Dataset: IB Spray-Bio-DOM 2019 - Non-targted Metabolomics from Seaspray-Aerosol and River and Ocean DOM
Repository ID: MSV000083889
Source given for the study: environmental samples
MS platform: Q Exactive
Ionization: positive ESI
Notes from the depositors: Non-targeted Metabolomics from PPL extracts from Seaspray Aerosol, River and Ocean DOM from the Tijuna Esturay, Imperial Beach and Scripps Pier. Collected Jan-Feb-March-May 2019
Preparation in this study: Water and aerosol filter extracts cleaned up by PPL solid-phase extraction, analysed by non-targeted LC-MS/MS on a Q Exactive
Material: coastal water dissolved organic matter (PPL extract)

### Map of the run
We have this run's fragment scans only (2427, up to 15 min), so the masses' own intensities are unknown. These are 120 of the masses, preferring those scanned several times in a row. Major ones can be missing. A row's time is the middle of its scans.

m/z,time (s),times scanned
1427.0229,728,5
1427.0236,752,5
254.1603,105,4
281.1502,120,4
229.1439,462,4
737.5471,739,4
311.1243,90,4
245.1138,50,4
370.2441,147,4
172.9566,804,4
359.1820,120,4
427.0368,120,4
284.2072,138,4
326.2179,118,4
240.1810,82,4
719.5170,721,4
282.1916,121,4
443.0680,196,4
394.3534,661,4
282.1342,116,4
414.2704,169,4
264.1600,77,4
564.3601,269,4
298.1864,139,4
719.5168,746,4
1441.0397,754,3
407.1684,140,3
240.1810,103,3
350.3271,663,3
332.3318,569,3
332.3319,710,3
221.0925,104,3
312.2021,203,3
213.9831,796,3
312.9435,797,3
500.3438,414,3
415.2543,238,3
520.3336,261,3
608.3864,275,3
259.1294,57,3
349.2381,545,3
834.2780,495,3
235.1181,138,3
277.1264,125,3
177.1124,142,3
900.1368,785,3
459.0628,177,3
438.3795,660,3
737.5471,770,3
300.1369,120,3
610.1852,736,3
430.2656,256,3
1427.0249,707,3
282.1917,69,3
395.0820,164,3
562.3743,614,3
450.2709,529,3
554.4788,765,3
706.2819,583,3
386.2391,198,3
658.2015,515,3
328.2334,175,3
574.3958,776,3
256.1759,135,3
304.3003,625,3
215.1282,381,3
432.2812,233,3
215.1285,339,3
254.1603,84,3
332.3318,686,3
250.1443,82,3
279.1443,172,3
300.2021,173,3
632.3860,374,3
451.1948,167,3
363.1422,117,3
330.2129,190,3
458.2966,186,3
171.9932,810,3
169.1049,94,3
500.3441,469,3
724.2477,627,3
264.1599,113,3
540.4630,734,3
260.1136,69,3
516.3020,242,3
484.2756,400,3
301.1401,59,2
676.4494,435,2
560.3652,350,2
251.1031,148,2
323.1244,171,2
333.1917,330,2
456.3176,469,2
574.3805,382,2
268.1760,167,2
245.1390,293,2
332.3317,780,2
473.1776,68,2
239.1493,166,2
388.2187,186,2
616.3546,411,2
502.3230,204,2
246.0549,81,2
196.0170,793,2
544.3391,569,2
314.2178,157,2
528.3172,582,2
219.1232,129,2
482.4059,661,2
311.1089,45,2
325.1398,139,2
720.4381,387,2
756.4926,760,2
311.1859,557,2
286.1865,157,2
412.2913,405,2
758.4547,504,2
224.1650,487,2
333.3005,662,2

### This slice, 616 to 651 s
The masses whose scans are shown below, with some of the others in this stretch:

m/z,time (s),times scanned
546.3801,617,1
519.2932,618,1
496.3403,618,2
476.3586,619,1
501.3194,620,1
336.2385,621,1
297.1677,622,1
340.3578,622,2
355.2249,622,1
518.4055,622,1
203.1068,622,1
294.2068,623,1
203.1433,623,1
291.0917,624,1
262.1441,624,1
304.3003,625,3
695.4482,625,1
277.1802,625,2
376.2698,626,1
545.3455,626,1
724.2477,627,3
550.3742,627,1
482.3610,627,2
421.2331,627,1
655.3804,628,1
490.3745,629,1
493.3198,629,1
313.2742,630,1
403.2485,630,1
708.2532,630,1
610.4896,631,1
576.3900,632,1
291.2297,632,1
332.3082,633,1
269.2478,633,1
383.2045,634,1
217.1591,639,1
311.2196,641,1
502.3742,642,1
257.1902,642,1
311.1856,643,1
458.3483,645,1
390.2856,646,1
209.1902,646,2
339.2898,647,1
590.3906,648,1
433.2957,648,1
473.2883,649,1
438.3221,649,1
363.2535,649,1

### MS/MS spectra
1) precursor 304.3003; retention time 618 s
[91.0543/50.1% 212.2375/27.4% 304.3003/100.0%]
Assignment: Benzododecinium, CCCCCCCCCCCC[N+](C)(C)Cc1ccccc1 or a close isomer (C21H38N, [M]+). Likely class: Benzene and substituted derivatives.
Assigned peaks: m/z 91.0543 C7H7+; m/z 212.2375 C14H30N+ (C7H8 lost); m/z 304.3003 C21H38N+ (precursor)

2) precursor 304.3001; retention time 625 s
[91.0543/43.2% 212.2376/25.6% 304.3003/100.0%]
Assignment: Benzododecinium, CCCCCCCCCCCC[N+](C)(C)Cc1ccccc1 or a close isomer (C21H38N, [M]+).
Assigned peaks: m/z 91.0543 C7H7+; m/z 212.2376 C14H30N+ (C7H8 lost); m/z 304.3003 C21H38N+ (precursor)

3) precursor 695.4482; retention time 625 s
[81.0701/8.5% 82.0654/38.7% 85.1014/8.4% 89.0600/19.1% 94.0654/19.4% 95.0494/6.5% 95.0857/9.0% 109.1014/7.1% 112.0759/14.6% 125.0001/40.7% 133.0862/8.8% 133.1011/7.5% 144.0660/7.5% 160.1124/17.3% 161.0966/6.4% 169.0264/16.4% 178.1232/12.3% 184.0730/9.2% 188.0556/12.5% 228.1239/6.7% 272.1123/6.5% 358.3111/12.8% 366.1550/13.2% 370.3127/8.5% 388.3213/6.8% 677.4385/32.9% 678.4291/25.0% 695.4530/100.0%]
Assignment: Tentative composition C37H63N2O10+. Another ion of the same compound would help confirm this.
Assigned peaks: m/z 81.0701 C6H9+; m/z 82.0654 C5H8N+; m/z 85.1014 C6H13+; m/z 94.0654 C6H8N+; m/z 95.0494 C6H7O+; m/z 95.0857 C7H11+; m/z 109.1014 C8H13+; m/z 112.0759 C6H10NO+; m/z 144.0660 C6H10NO3+; m/z 160.1124 C11H14N+; m/z 161.0966 C11H13O+; m/z 178.1232 C11H16NO+; m/z 188.0556 C7H10NO5+; m/z 228.1239 C11H18NO4+; m/z 358.3111 C24H40NO+; m/z 366.1550 C18H24NO7+; m/z 388.3213 C25H42NO2+; m/z 677.4385 C37H61N2O9+ (H2O lost); m/z 695.4530 C37H63N2O10+ (precursor)

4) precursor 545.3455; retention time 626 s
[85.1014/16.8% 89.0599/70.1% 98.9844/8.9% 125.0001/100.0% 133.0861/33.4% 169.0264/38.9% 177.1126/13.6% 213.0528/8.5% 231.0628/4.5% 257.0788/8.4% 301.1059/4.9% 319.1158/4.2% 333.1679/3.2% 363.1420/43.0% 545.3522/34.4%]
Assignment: Tentatively CCCCCCCCCCCCCOCCOCCOCCOCCOCCOCCOP(=O)(O)O or a related isomer (C25H53O10P, [M+H]+). Likely class: Organic phosphoric acids and derivatives.
Assigned peaks: m/z 85.1014 C6H13+; m/z 89.0599 C4H9O2+; m/z 98.9844 H4O4P+; m/z 125.0001 C2H6O4P+; m/z 169.0264 C4H10O5P+; m/z 177.1126 C8H17O4+; m/z 213.0528 C6H14O6P+; m/z 231.0628 C6H16O7P+; m/z 257.0788 C8H18O7P+; m/z 301.1059 C10H22O8P+; m/z 319.1158 C10H24O9P+; m/z 363.1420 C12H28O10P+; m/z 545.3522 C25H54O10P+ (precursor)
Possible structures for C25H53O10P [M+H]+ (probability): CCCCCCCCCCCCCOCCOCCOCCOCCOCCOCCOP(=O)(O)O, p=18%; CC(C)CCCCCCCCCCOCCOCCOCCOCCOCCOCCOP(=O)(O)O, p=8%; not listed, p=74%

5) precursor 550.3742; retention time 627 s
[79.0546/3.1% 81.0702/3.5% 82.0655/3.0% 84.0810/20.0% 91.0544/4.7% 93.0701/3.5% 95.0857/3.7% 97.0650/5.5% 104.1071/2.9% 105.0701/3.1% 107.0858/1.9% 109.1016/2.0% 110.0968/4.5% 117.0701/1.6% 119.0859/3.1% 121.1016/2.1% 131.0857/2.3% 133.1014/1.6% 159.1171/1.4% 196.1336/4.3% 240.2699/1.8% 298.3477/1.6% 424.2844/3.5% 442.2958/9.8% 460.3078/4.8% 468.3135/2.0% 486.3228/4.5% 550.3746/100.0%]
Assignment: Tentative composition C31H52NO7+. A better scan would help confirm this.
Assigned peaks: m/z 79.0546 C6H7+; m/z 81.0702 C6H9+; m/z 82.0655 C5H8N+; m/z 84.0810 C5H10N+; m/z 91.0544 C7H7+; m/z 93.0701 C7H9+; m/z 95.0857 C7H11+; m/z 97.0650 C6H9O+; m/z 104.1071 C5H14NO+; m/z 105.0701 C8H9+; m/z 107.0858 C8H11+; m/z 109.1016 C8H13+; m/z 110.0968 C7H12N+; m/z 117.0701 C9H9+; m/z 119.0859 C9H11+; m/z 121.1016 C9H13+; m/z 131.0857 C10H11+; m/z 159.1171 C12H15+; m/z 196.1336 C11H18NO2+; m/z 240.2699 C16H34N+; m/z 298.3477 C20H44N+; m/z 460.3078 C27H42NO5+ (C4H10O2 lost); m/z 486.3228 C29H44NO5+; m/z 550.3746 C31H52NO7+ (precursor)

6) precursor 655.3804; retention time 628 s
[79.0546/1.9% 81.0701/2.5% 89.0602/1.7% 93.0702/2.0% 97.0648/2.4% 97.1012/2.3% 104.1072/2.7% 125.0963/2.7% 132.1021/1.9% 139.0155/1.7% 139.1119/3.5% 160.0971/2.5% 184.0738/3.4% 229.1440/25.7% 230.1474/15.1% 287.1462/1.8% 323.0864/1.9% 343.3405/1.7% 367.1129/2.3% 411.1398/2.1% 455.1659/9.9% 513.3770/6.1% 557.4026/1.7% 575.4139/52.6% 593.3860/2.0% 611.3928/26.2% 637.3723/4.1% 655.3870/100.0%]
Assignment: Mass differences fit HPO3 to 575.4139. Low-mass fragments fit 139.1119 C9H15O+, 125.0963 C8H13O+, 104.1072 C5H14NO+.

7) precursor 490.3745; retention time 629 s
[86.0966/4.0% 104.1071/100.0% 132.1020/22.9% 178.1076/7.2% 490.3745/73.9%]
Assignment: Likely LDGCC 16:0, CCCCCCCCCCCCCCCC(=O)OCC(O)COC(OCC[N+](C)(C)C)C(=O)[O-] or a close isomer (C26H51NO7, [M+H]+).
Assigned peaks: m/z 86.0966 C5H12N+; m/z 104.1071 C5H14NO+; m/z 132.1020 C6H14NO2+; m/z 178.1076 C7H16NO4+; m/z 490.3745 C26H52NO7+ (precursor)

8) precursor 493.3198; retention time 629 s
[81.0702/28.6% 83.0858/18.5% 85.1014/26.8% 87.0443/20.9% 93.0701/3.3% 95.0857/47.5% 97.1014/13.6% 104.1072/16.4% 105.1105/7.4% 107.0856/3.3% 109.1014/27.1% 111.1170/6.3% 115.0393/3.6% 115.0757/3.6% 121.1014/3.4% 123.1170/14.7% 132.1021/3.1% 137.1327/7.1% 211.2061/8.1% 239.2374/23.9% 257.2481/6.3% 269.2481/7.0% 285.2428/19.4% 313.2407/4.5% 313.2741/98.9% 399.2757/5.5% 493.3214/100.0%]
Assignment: Low-mass fragments fit 137.1327 C10H17+, 123.1170 C9H15+, 111.1170 C8H15+, 109.1014 C8H13+, 104.1072 C5H14NO+, 97.1014 C7H13+, 95.0857 C7H11+, 87.0443 C4H7O2+, 85.1014 C6H13+, 83.0858 C6H11+, 81.0702 C6H9+.

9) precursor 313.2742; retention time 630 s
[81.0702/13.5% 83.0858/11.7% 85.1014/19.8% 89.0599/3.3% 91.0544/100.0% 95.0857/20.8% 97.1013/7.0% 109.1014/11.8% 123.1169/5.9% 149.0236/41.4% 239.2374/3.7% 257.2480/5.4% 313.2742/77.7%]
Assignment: Tentatively the lipid MG 16:0 (C19H38O4, [M+H-H2O]+).
Assigned peaks: m/z 81.0702 C6H9+; m/z 83.0858 C6H11+; m/z 85.1014 C6H13+; m/z 91.0544 C7H7+; m/z 95.0857 C7H11+; m/z 97.1013 C7H13+; m/z 109.1014 C8H13+; m/z 123.1169 C9H15+; m/z 257.2480 C16H33O2+ (C3H4O lost); m/z 313.2742 C19H37O3+ (precursor)

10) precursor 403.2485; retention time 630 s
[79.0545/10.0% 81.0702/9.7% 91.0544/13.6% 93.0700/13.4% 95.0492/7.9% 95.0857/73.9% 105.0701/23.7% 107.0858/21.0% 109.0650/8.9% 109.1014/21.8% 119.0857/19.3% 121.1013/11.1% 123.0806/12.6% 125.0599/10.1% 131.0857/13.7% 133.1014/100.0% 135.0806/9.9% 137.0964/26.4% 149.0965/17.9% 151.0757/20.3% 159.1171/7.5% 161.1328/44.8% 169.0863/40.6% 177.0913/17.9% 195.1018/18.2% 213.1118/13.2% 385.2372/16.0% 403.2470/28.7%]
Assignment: Ion formula C24H35O5+; adduct and structure open.
Assigned peaks: m/z 79.0545 C6H7+; m/z 81.0702 C6H9+; m/z 91.0544 C7H7+; m/z 93.0700 C7H9+; m/z 95.0492 C6H7O+; m/z 95.0857 C7H11+; m/z 105.0701 C8H9+; m/z 107.0858 C8H11+; m/z 109.0650 C7H9O+; m/z 109.1014 C8H13+; m/z 119.0857 C9H11+; m/z 121.1013 C9H13+; m/z 123.0806 C8H11O+; m/z 125.0599 C7H9O2+; m/z 131.0857 C10H11+; m/z 135.0806 C9H11O+; m/z 137.0964 C9H13O+; m/z 149.0965 C10H13O+; m/z 151.0757 C9H11O2+; m/z 159.1171 C12H15+; m/z 161.1328 C12H17+; m/z 169.0863 C9H13O3+; m/z 177.0913 C11H13O2+; m/z 195.1018 C11H15O3+; m/z 213.1118 C11H17O4+; m/z 385.2372 C24H33O4+ (H2O lost); m/z 403.2470 C24H35O5+ (precursor)

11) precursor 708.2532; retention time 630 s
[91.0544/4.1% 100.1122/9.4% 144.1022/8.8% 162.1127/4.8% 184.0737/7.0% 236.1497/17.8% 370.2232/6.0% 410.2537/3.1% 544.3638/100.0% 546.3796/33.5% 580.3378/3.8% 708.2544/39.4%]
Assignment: Low-mass fragments fit 144.1022 C7H14NO2+, 100.1122 C6H14N+.

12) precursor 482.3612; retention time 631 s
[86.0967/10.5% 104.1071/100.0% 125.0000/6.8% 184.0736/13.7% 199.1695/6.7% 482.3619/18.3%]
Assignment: Probably LPC O-16:0, C24H52NO6P, as [M+H]+.
Assigned peaks: m/z 86.0967 C5H12N+; m/z 104.1071 C5H14NO+; m/z 125.0000 C2H6O4P+; m/z 184.0736 C5H15NO4P+; m/z 199.1695 C12H23O2+; m/z 482.3619 C24H53NO6P+ (precursor)

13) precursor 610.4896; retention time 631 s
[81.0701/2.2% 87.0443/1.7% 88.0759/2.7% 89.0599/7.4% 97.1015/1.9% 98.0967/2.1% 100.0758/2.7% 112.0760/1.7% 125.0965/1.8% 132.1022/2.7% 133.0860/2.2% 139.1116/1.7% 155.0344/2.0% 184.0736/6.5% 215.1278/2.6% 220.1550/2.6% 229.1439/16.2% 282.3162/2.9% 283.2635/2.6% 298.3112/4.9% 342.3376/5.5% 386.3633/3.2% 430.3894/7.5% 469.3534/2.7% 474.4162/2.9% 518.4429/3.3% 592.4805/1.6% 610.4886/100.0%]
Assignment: Formula candidates: C32H68NO9+, score 0.80. Under C32H68NO9+: assigned product ions: 592.4805 C32H66NO8+, 518.4429 C29H60NO6+, 474.4162 C27H56NO5+, 430.3894 C25H52NO4+, 386.3633 C23H48NO3+, 342.3376 C21H44NO2+, 298.3112 C19H40NO+, 283.2635 C18H35O2+, 282.3162 C19H40N+, 229.1439 C12H21O4+, 220.1550 C10H22NO4+, 215.1278 C11H19O4+, 155.0344 C7H7O4+, 139.1116 C9H15O+, 132.1022 C6H14NO2+, 125.0965 C8H13O+, 112.0760 C6H10NO+, 100.0758 C5H10NO+, 98.0967 C6H12N+, 97.1015 C7H13+, 88.0759 C4H10NO+, 87.0443 C4H7O2+, 81.0701 C6H9+. Mass differences fit H2O to 592.4805.

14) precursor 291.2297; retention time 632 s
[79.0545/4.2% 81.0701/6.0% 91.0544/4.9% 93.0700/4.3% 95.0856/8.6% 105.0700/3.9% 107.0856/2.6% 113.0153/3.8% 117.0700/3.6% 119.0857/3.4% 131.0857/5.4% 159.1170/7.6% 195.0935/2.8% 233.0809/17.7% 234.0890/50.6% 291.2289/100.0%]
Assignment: Tentative composition C17H32NaO2+. A better scan would help confirm this.

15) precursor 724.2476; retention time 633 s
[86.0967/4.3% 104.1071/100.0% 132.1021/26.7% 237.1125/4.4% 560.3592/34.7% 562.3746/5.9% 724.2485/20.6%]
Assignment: Low-mass fragments fit 132.1021 C6H14NO2+, 104.1071 C5H14NO+.

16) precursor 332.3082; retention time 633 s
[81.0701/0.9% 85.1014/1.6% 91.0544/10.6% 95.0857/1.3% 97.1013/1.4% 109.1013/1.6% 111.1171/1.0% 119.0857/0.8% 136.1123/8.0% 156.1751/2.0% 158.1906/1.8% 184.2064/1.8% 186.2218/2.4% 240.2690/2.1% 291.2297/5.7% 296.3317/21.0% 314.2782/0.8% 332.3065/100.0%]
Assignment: Ion formula C20H43ClN+; adduct and structure open. A better scan would help confirm this.
Assigned peaks: m/z 85.1014 C6H13+; m/z 97.1013 C7H13+; m/z 111.1171 C8H15+; m/z 156.1751 C10H22N+; m/z 158.1906 C10H24N+; m/z 184.2064 C12H26N+; m/z 186.2218 C12H28N+; m/z 240.2690 C16H34N+ (C4H9Cl lost); m/z 296.3317 C20H42N+ (HCl lost); m/z 332.3065 C20H43ClN+ (precursor)

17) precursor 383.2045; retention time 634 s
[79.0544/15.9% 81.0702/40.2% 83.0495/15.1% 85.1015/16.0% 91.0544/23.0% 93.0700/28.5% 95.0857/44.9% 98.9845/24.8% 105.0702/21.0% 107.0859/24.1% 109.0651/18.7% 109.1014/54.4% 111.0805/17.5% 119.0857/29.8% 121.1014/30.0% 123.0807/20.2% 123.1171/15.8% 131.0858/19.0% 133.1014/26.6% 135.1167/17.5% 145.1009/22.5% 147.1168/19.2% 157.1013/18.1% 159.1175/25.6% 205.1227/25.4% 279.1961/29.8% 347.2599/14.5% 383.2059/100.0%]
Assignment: Tentatively Tributyl citrate, CCCCOC(=O)CC(O)(CC(=O)OCCCC)C(=O)OCCCC or a related isomer (C18H32O7, [M+Na]+). Another ion of the same compound would help confirm this.
Assigned peaks: m/z 79.0544 C6H7+; m/z 81.0702 C6H9+; m/z 83.0495 C5H7O+; m/z 85.1015 C6H13+; m/z 91.0544 C7H7+; m/z 93.0700 C7H9+; m/z 95.0857 C7H11+; m/z 105.0702 C8H9+; m/z 107.0859 C8H11+; m/z 109.0651 C7H9O+; m/z 109.1014 C8H13+; m/z 111.0805 C7H11O+; m/z 119.0857 C9H11+; m/z 121.1014 C9H13+; m/z 123.0807 C8H11O+; m/z 123.1171 C9H15+; m/z 131.0858 C10H11+; m/z 135.1167 C10H15+; m/z 145.1009 C11H13+; m/z 147.1168 C11H15+; m/z 157.1013 C12H13+; m/z 159.1175 C12H15+; m/z 205.1227 C13H17O2+; m/z 279.1961 C17H27O3+; m/z 383.2059 C18H32NaO7+ (precursor)

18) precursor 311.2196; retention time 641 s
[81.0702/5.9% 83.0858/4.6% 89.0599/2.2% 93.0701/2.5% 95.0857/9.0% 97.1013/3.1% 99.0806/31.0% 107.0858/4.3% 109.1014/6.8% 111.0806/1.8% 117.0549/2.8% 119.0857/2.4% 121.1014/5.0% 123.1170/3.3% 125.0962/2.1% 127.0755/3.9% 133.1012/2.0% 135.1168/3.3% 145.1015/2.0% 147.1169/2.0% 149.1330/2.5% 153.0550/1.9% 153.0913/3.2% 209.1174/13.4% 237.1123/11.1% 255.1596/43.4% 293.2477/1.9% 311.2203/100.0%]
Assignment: Low-mass fragments fit 117.0549 C5H9O3+, 109.1014 C8H13+, 107.0858 C8H11+, 99.0806 C6H11O+, 97.1013 C7H13+, 95.0857 C7H11+, 93.0701 C7H9+, 89.0599 C4H9O2+, 83.0858 C6H11+, 81.0702 C6H9+.

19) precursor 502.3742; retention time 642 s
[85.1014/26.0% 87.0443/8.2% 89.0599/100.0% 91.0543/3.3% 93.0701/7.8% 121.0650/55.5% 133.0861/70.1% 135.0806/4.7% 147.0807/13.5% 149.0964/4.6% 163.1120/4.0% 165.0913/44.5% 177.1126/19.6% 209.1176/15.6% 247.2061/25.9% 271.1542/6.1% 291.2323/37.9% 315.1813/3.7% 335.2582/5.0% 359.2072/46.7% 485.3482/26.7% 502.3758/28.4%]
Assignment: Likely formula C27H48O7 ([M+NH4]+, ion C27H52NO7+). Likely class: Benzene and substituted derivatives.
Assigned peaks: m/z 85.1014 C6H13+; m/z 87.0443 C4H7O2+; m/z 93.0701 C7H9+; m/z 121.0650 C8H9O+; m/z 135.0806 C9H11O+; m/z 147.0807 C10H11O+; m/z 149.0964 C10H13O+; m/z 165.0913 C10H13O2+; m/z 209.1176 C12H17O3+; m/z 247.2061 C17H27O+; m/z 271.1542 C14H23O5+; m/z 359.2072 C18H31O7+; m/z 485.3482 C27H49O7+ (NH3 lost); m/z 502.3758 C27H52NO7+ (precursor)
Possible structures for C27H48O7 [M+NH4]+ (probability): CCCCCCC(C)(C)c1ccc(OCCOCCOCCOCCOCCOCCO)cc1, p=21%; CCCCCCCCCc1ccc(OCCOCCOCCOCCOCCOCCO)cc1, p=14%; not listed, p=65%

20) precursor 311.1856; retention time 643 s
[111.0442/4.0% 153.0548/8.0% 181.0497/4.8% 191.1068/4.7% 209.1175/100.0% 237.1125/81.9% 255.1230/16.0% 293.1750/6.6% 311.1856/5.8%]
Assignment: Tentative composition C17H27O5+.
Assigned peaks: m/z 111.0442 C6H7O2+; m/z 153.0548 C8H9O3+; m/z 181.0497 C9H9O4+; m/z 191.1068 C12H15O2+; m/z 209.1175 C12H17O3+; m/z 237.1125 C13H17O4+ (C4H10O lost); m/z 255.1230 C13H19O5+ (C4H8 lost); m/z 293.1750 C17H25O4+ (H2O lost); m/z 311.1856 C17H27O5+ (precursor)

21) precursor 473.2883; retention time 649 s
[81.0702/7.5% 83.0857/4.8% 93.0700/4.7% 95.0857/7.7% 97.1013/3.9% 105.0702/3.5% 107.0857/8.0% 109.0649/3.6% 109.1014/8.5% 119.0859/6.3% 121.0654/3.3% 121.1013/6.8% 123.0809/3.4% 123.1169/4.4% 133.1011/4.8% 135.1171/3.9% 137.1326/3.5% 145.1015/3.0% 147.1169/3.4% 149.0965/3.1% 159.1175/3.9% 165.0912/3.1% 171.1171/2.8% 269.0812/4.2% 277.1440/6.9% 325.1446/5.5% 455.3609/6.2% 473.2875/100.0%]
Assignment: Likely formula C26H42O6 ([M+Na]+, ion C26H42NaO6+). Another ion of the same compound would help confirm this.
Assigned peaks: m/z 81.0702 C6H9+; m/z 83.0857 C6H11+; m/z 93.0700 C7H9+; m/z 95.0857 C7H11+; m/z 97.1013 C7H13+; m/z 105.0702 C8H9+; m/z 107.0857 C8H11+; m/z 109.0649 C7H9O+; m/z 109.1014 C8H13+; m/z 119.0859 C9H11+; m/z 121.0654 C8H9O+; m/z 121.1013 C9H13+; m/z 123.0809 C8H11O+; m/z 123.1169 C9H15+; m/z 135.1171 C10H15+; m/z 137.1326 C10H17+; m/z 145.1015 C11H13+; m/z 147.1169 C11H15+; m/z 149.0965 C10H13O+; m/z 159.1175 C12H15+; m/z 165.0912 C10H13O2+; m/z 171.1171 C13H15+; m/z 277.1440 C16H21O4+; m/z 473.2875 C26H42NaO6+ (precursor)

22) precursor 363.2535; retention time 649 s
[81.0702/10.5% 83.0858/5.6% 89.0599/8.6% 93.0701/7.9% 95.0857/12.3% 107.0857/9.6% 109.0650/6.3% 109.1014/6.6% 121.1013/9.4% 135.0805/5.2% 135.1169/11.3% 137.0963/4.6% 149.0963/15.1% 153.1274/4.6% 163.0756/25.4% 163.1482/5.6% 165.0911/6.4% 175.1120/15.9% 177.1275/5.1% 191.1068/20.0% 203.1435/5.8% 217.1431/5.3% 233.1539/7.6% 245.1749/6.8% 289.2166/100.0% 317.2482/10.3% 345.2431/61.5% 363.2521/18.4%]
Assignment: Ion formula C22H35O4+; adduct and structure open.
Assigned peaks: m/z 81.0702 C6H9+; m/z 83.0858 C6H11+; m/z 93.0701 C7H9+; m/z 95.0857 C7H11+; m/z 107.0857 C8H11+; m/z 109.0650 C7H9O+; m/z 109.1014 C8H13+; m/z 121.1013 C9H13+; m/z 135.0805 C9H11O+; m/z 135.1169 C10H15+; m/z 137.0963 C9H13O+; m/z 149.0963 C10H13O+; m/z 153.1274 C10H17O+; m/z 163.0756 C10H11O2+; m/z 163.1482 C12H19+; m/z 165.0911 C10H13O2+; m/z 175.1120 C12H15O+; m/z 177.1275 C12H17O+; m/z 191.1068 C12H15O2+; m/z 203.1435 C14H19O+; m/z 217.1431 C11H21O4+; m/z 233.1539 C15H21O2+; m/z 245.1749 C13H25O4+; m/z 289.2166 C19H29O2+ (C3H6O2 lost); m/z 317.2482 C21H33O2+ (CH2O2 lost); m/z 345.2431 C22H33O3+ (H2O lost); m/z 363.2521 C22H35O4+ (precursor)

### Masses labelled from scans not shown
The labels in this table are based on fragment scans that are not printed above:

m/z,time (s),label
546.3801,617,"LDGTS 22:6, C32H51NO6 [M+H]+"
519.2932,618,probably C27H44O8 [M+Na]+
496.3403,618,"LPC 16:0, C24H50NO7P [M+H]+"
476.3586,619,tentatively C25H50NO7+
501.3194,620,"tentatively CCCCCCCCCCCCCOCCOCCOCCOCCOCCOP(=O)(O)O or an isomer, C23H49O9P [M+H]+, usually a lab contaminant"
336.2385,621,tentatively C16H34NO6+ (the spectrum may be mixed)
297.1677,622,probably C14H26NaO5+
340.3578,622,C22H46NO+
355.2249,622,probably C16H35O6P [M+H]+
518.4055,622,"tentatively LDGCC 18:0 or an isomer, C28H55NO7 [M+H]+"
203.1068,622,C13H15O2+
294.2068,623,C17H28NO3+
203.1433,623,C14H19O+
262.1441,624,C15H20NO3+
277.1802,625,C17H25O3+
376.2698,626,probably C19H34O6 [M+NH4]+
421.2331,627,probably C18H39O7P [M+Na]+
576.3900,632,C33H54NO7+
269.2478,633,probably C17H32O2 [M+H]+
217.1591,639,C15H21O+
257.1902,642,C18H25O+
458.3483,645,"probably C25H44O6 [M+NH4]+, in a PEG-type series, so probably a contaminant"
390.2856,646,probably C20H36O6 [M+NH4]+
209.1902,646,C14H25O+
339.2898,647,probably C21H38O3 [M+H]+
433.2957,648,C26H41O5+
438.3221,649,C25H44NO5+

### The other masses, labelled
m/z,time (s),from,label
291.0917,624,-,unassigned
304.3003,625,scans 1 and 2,"Benzododecinium or an isomer, C21H38N [M]+, usually a lab contaminant"
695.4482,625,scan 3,tentatively C37H63N2O10+
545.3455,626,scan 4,"tentatively CCCCCCCCCCCCCOCCOCCOCCOCCOCCOCCOP(=O)(O)O or an isomer, C25H53O10P [M+H]+, usually a lab contaminant"
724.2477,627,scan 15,unassigned
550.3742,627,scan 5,tentatively C31H52NO7+
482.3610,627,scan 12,"likely LPC O-16:0, C24H52NO6P [M+H]+"
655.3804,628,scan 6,unassigned
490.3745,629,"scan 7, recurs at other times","likely LDGCC 16:0 or an isomer, C26H51NO7 [M+H]+ (perhaps background, or a peak's tail)"
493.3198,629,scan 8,unassigned
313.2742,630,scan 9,"tentatively MG 16:0, C19H38O4 [M+H-H2O]+"
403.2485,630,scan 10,C24H35O5+
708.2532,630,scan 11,unassigned
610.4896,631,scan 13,unassigned
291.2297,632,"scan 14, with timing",probably [M+Na]+ of the molecule that gives 269.2478 (C17H32O2)
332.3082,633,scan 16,probably C20H43ClN+
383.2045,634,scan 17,"tentatively Tributyl citrate or an isomer, C18H32O7 [M+Na]+, usually a lab contaminant"
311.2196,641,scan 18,unassigned
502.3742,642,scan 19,"probably C27H48O7 [M+NH4]+, in a PEG-type series, so probably a contaminant"
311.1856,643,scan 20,tentatively C17H27O5+
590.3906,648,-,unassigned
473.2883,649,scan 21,probably C26H42O6 [M+Na]+
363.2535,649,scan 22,C22H35O4+

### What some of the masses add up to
- At 633 s, 2 masses probably come from one molecule, C17H32O2: 269.2478 [M+H]+ and 291.2297 [M+Na]+.